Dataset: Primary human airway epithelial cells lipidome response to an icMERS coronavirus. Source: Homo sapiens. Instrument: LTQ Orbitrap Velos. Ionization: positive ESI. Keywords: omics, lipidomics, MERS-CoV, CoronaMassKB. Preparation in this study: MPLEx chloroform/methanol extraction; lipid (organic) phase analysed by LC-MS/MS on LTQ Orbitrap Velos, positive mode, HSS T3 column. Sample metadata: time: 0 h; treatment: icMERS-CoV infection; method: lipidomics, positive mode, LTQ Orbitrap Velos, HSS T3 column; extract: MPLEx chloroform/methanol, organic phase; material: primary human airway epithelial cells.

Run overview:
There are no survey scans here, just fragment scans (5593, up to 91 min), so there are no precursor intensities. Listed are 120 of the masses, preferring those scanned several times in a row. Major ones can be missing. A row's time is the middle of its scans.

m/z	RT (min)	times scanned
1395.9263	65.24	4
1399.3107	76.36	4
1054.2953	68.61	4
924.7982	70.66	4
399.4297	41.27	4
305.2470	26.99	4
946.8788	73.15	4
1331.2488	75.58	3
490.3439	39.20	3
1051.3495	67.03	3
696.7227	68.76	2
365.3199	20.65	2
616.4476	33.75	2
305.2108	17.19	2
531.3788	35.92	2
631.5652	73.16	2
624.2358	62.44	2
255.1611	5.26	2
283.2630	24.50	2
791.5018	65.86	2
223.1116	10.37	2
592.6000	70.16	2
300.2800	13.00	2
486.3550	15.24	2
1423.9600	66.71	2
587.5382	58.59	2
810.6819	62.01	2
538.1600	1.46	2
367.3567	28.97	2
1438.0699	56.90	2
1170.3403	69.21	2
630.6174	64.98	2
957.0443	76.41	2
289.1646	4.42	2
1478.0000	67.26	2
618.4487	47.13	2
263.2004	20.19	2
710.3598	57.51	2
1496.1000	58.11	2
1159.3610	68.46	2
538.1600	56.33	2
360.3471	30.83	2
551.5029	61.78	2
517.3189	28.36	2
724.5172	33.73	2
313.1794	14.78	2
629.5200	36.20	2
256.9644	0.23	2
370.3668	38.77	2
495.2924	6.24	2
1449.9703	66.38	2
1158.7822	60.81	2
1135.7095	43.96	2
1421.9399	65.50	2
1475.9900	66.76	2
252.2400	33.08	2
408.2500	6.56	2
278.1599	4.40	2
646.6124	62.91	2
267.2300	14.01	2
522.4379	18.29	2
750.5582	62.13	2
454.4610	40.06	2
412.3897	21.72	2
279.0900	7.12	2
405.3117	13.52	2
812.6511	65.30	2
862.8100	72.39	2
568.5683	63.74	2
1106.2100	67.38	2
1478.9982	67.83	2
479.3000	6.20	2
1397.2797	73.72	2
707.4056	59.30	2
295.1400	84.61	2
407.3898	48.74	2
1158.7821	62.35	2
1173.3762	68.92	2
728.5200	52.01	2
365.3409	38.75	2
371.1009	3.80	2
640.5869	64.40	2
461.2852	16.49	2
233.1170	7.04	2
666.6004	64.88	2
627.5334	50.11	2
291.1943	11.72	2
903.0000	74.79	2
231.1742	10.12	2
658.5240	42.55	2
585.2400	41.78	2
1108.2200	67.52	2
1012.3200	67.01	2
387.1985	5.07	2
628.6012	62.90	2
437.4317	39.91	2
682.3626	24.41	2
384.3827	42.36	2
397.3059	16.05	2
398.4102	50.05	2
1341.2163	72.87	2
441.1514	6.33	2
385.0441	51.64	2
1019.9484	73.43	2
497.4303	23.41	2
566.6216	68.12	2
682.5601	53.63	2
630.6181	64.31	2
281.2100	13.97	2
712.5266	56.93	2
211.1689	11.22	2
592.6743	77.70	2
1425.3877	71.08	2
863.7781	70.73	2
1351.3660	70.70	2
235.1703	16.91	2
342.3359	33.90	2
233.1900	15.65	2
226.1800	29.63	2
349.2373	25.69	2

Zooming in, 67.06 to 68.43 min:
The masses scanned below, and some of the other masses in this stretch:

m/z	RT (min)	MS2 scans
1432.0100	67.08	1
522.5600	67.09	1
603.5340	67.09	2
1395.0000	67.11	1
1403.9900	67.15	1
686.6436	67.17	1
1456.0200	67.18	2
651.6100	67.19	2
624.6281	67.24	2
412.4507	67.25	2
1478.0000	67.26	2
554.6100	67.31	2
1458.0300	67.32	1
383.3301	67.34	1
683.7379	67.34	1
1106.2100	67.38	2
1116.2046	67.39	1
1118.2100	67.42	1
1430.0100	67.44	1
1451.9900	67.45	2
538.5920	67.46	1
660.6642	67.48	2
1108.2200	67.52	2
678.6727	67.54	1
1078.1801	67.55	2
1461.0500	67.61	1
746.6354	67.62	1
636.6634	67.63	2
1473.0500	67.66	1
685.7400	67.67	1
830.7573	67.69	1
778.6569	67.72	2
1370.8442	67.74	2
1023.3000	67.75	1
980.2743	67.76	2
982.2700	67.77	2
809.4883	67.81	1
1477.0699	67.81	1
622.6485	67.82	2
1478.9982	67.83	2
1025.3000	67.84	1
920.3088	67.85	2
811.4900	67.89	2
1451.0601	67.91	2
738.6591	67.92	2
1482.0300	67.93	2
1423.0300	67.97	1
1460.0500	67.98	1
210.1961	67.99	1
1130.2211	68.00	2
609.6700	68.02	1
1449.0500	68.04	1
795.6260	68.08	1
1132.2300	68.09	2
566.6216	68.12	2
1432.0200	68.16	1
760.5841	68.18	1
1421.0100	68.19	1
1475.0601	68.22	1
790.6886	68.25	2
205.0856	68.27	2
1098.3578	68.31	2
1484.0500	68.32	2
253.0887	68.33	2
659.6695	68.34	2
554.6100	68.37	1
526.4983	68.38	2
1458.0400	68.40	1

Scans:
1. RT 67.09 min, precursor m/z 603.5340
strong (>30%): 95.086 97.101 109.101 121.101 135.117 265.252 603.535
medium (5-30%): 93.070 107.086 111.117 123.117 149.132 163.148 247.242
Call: Likely formula C39H72O5 ([M+H-H2O]+, ion C39H71O4+). Confidence 0.96. Likely class: Glycerolipids.
Peak assignments: 93.070 = C7H9+; 95.086 = C7H11+; 97.101 = C7H13+; 107.086 = C8H11+; 109.101 = C8H13+; 111.117 = C8H15+; 121.101 = C9H13+; 123.117 = C9H15+; 135.117 = C10H15+; 149.132 = C11H17+; 163.148 = C12H19+; 247.242 = C18H31+; 265.252 = C18H33O+; 603.535 = C39H71O4+ (precursor)

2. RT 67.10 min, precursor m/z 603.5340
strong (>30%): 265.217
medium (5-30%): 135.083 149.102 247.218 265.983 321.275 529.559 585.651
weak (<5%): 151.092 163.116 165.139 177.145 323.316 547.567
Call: Ion formula probably C39H71O4+. Confidence 0.58.
Peak assignments: 265.217 = C17H29O2+

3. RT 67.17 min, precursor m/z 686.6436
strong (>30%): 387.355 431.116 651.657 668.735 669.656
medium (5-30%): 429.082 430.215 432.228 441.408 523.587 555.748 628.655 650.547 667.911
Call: Reads as inorganic or metal-containing ion. Confidence 0.65.

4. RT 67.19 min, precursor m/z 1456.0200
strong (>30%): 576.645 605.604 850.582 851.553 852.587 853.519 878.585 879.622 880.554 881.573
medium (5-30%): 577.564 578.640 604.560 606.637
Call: Ion formula probably C81H149O17P2+. Another ion of the same compound would help confirm this. Some main peaks are unassigned, so the spectrum may be mixed.

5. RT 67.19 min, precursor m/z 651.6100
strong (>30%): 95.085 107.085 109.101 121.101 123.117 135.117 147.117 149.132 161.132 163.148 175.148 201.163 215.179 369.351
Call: Low-mass fragments fit 163.148 C12H19+, 161.132 C12H17+, 149.132 C11H17+, 147.117 C11H15+, 135.117 C10H15+, 123.117 C9H15+, 121.101 C9H13+, 109.101 C8H13+, 107.085 C8H11+, 95.085 C7H11+.

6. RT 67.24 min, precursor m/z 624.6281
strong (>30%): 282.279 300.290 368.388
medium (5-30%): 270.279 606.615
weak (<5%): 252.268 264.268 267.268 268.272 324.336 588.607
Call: Probably Cer 40:0;O2, C40H81NO3, as [M+H]+. Confidence 0.89.
Peak assignments: 252.268 = C17H34N+; 270.279 = C17H36NO+; 282.279 = C18H36NO+; 300.290 = C18H38NO2+; 368.388 = C24H50NO+; 606.615 = C40H80NO2+ (H2O lost)

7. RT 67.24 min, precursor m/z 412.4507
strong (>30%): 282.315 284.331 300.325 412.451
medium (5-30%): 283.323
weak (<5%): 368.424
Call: Likely formula C27H58NO ([M]+, ion C27H58NO+). Confidence 0.92. Likely class: Organonitrogen compounds.
Peak assignments: 282.315 = C19H40N+; 284.331 = C19H42N+; 300.325 = C19H42NO+; 412.451 = C27H58NO+ (precursor)

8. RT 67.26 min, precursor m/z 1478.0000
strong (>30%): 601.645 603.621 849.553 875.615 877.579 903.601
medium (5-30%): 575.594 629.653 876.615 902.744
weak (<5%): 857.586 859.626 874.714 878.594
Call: Ion formula probably C81H148NaO17P2+. A better scan would help confirm this. Some main peaks are unassigned, so the spectrum may be mixed.

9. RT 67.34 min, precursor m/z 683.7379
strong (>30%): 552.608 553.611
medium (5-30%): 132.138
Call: Reads as inorganic or metal-containing ion. Confidence 0.80.

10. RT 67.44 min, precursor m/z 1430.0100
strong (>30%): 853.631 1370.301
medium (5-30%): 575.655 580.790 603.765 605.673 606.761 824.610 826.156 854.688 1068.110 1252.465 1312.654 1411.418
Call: Ion formula probably C79H147O17P2+. Another ion of the same compound would help confirm this. Some main peaks are unassigned, so the spectrum may be mixed.

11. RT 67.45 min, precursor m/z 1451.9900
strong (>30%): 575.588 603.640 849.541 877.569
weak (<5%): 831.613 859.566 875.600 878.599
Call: Ion formula probably C79H146NaO17P2+. A better scan would help confirm this. Some main peaks are unassigned, so the spectrum may be mixed.

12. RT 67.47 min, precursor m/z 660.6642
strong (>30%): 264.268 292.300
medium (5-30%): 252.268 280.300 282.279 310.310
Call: Cer 44:1;O2, C44H87NO3, [M+H-H2O]+; ceramide by its class-specific fragments. Sum composition; the individual chains are not resolved.
Peak assignments: 252.268 = C17H34N+; 264.268 = C18H34N+; 280.300 = C19H38N+; 282.279 = C18H36NO+; 292.300 = C20H38N+; 310.310 = C20H40NO+

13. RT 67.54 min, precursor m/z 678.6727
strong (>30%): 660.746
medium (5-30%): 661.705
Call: Reads as inorganic or metal-containing ion. Confidence 0.65.

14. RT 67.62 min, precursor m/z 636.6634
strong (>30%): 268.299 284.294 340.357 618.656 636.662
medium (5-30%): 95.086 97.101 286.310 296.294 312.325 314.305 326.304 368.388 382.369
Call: Likely formula C42H85NO2 ([M+H]+, ion C42H86NO2+). Confidence 0.96.
Ranked candidates for C42H85NO2 [M+H]+: N-[(2S,3R)-3-hydroxyoctadecan-2-yl]tetracosanamide, CCCCCCCCCCCCCCCCCCCCCCCC(=O)NC(C)C(O)CCCCCCCCCCCCCCC 0.12; CCCCCCCCCCCCCCCCCCCCCCCC(=O)NCCC(O)CCCCCCCCCCCCCCC (in silico) 0.05; N-(1-hydroxyoctadecan-2-yl)tetracosanamide, CCCCCCCCCCCCCCCCCCCCCCCC(=O)NC(CO)CCCCCCCCCCCCCCCC 0.03; not listed 0.80
Peak assignments: 95.086 = C7H11+; 97.101 = C7H13+; 268.299 = C18H38N+; 284.294 = C18H38NO+; 286.310 = C18H40NO+; 296.294 = C19H38NO+; 312.325 = C20H42NO+; 314.305 = C19H40NO2+; 326.304 = C20H40NO2+; 340.357 = C22H46NO+; 368.388 = C24H50NO+; 382.369 = C24H48NO2+; 618.656 = C42H84NO+ (H2O lost); 636.662 = C42H86NO2+ (precursor)

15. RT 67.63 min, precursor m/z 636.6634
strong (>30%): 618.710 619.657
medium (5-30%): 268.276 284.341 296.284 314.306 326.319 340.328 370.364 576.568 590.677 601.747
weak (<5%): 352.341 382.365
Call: Ion formula probably C42H86NO2+.

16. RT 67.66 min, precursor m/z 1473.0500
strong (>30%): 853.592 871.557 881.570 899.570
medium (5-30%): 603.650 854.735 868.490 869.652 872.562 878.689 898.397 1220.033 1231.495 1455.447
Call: Ion formula probably C81H152NO17P2+. Some main peaks are unassigned, so the spectrum may be mixed.

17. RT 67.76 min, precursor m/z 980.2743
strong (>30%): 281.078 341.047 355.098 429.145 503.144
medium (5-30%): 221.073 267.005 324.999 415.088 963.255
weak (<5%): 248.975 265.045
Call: Reads as siloxane background ion. A better scan would help confirm this. Confidence 0.93.

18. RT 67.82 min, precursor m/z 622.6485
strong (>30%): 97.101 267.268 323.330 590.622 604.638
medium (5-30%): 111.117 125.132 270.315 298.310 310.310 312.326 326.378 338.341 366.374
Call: Likely formula C41H83NO2 ([M+H]+, ion C41H84NO2+). Confidence 0.74.
Peak assignments: 97.101 = C7H13+; 111.117 = C8H15+; 125.132 = C9H17+; 267.268 = C18H35O+; 270.315 = C18H40N+; 298.310 = C19H40NO+; 310.310 = C20H40NO+; 312.326 = C20H42NO+; 323.330 = C22H43O+; 326.378 = C22H48N+; 338.341 = C22H44NO+; 366.374 = C24H48NO+; 590.622 = C40H80NO+ (CH4O lost); 604.638 = C41H82NO+ (H2O lost)

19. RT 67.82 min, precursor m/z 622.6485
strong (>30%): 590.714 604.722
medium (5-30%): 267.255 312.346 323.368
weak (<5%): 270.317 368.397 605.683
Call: Ion formula probably C41H84NO2+. A better scan would help confirm this. Some main peaks are unassigned, so the spectrum may be mixed.

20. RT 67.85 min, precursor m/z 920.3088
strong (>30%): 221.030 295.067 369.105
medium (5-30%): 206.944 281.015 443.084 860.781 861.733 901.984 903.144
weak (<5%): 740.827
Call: Reads as siloxane background ion. A better scan would help confirm this. Confidence 0.93.

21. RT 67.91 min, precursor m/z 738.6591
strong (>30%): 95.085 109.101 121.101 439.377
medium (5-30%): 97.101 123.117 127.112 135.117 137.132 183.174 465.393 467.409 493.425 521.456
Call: triacylglycerol; TG 42:1; C45H84O6; [M+NH4]+.
Peak assignments: 95.085 = C7H11+; 97.101 = C7H13+; 109.101 = C8H13+; 121.101 = C9H13+; 123.117 = C9H15+; 127.112 = C8H15O+; 135.117 = C10H15+; 137.132 = C10H17+; 183.174 = C12H23O+; 439.377 = C27H51O4+; 465.393 = C29H53O4+; 467.409 = C29H55O4+; 493.425 = C31H57O4+; 521.456 = C33H61O4+

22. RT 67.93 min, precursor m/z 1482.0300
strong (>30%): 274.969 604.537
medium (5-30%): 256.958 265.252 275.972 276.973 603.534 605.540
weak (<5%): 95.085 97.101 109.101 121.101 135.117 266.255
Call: Ion formula probably C81H150NaO17P2+. The selected precursor is its M+2 isotope peak. Confidence 0.74.

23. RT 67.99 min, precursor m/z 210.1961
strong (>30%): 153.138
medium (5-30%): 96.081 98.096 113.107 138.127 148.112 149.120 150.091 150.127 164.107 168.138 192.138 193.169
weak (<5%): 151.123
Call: Likely formula C12H23N3 ([M+H]+, ion C12H24N3+). Confidence 0.84.
Peak assignments: 96.081 = C6H10N+; 98.096 = C6H12N+; 113.107 = C6H13N2+ (C6H11N lost); 138.127 = C9H16N+ (C3H8N2 lost); 150.127 = C10H16N+ (C2H8N2 lost); 151.123 = C9H15N2+ (C3H9N lost); 153.138 = C9H17N2+ (C3H7N lost); 193.169 = C12H21N2+ (NH3 lost)

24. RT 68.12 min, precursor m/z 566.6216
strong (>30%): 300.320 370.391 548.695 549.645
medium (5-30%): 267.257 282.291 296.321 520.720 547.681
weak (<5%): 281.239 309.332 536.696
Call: Ion formula probably C38H80NO+. A better scan would help confirm this.

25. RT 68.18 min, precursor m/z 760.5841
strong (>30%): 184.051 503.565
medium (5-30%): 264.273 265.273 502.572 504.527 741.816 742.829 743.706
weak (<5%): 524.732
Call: Ion formula probably C42H83NO8P+.

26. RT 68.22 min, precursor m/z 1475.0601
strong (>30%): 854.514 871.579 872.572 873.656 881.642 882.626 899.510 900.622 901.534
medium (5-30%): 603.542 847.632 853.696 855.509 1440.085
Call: Ion formula probably C81H154NO17P2+. Another ion of the same compound would help confirm this. Some main peaks are unassigned, so the spectrum may be mixed.

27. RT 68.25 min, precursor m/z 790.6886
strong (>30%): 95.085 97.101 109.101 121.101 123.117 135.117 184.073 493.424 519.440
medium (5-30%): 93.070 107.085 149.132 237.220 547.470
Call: [M+NH4]+ of TG 46:3, C49H88O6 (rule-based lipid annotation).
Peak assignments: 93.070 = C7H9+; 95.085 = C7H11+; 97.101 = C7H13+; 107.085 = C8H11+; 109.101 = C8H13+; 121.101 = C9H13+; 123.117 = C9H15+; 135.117 = C10H15+; 149.132 = C11H17+; 237.220 = C16H29O+; 493.424 = C31H57O4+; 519.440 = C33H59O4+; 547.470 = C35H63O4+

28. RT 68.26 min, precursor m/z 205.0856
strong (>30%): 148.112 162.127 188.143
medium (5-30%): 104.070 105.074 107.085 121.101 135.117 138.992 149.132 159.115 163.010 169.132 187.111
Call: The ion is C12H13O3+. A better scan would help confirm this.

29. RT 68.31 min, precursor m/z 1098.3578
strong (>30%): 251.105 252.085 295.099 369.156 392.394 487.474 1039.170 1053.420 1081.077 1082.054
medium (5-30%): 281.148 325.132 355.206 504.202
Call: Reads as siloxane background ion. A better scan would help confirm this. Confidence 0.93.

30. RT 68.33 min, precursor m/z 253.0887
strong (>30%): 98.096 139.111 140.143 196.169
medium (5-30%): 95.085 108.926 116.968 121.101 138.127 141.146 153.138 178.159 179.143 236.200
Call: Low-mass fragments fit 139.111 C9H15O+, 121.101 C9H13+, 95.085 C7H11+.

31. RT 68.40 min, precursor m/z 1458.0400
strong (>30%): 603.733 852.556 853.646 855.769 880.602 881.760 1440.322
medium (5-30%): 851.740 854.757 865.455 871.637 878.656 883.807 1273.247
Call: Ion formula probably C81H151O17P2+. Another ion of the same compound would help confirm this. Some main peaks are unassigned, so the spectrum may be mixed.

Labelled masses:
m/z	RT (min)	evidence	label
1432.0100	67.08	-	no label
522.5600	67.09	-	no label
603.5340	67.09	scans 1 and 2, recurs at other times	probably C39H72O5 [M+H-H2O]+ (perhaps background, or a peak's tail)
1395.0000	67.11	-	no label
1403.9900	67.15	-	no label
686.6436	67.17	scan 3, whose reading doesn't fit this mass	no label
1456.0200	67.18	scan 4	tentatively C81H149O17P2+ (the spectrum may be mixed)
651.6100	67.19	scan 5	no label
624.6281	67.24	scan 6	likely Cer 40:0;O2, C40H81NO3 [M+H]+
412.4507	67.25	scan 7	probably C27H58NO [M]+
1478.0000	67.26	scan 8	tentatively C81H148NaO17P2+ (the spectrum may be mixed)
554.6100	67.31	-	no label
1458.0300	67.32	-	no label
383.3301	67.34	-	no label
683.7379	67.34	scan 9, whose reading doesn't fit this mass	no label
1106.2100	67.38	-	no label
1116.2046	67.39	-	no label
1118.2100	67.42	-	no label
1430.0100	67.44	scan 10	tentatively C79H147O17P2+ (the spectrum may be mixed)
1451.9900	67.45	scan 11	tentatively C79H146NaO17P2+ (the spectrum may be mixed)
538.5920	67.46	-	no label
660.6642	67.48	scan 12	Cer 44:1;O2, C44H87NO3 [M+H-H2O]+
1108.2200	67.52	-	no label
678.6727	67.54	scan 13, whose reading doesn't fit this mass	no label
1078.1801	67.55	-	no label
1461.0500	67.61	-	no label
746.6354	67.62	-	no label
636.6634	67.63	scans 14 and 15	probably C42H85NO2 [M+H]+
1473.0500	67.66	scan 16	tentatively C81H152NO17P2+ (the spectrum may be mixed)
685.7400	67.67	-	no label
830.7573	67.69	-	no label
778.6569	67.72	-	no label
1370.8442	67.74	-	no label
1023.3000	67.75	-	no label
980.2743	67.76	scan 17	probably a siloxane background ion
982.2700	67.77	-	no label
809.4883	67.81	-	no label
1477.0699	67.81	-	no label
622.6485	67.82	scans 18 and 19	probably C41H83NO2 [M+H]+
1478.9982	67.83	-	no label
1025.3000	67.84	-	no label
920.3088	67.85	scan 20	probably a siloxane background ion
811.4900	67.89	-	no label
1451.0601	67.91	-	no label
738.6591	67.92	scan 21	TG 42:1, C45H84O6 [M+NH4]+
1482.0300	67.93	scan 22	perhaps an isotope peak of C81H150NaO17P2+
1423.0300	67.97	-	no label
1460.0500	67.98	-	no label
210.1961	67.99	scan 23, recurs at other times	probably C12H23N3 [M+H]+ (perhaps background, or a peak's tail)
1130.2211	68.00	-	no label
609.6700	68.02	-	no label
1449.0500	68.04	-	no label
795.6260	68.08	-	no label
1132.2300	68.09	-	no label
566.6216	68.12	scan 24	tentatively C38H80NO+
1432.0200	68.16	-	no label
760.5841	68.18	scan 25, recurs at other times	tentatively C42H83NO8P+ (perhaps background, or a peak's tail)
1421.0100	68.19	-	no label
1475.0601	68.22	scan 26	tentatively C81H154NO17P2+ (the spectrum may be mixed)
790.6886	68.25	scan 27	TG 46:3, C49H88O6 [M+NH4]+
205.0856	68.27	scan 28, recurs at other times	probably C12H13O3+ (perhaps background, or a peak's tail)
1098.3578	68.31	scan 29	probably a siloxane background ion
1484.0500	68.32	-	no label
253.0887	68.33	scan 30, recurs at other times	no label (perhaps background, or a peak's tail)
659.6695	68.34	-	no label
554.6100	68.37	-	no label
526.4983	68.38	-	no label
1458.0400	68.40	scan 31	tentatively C81H151O17P2+ (the spectrum may be mixed)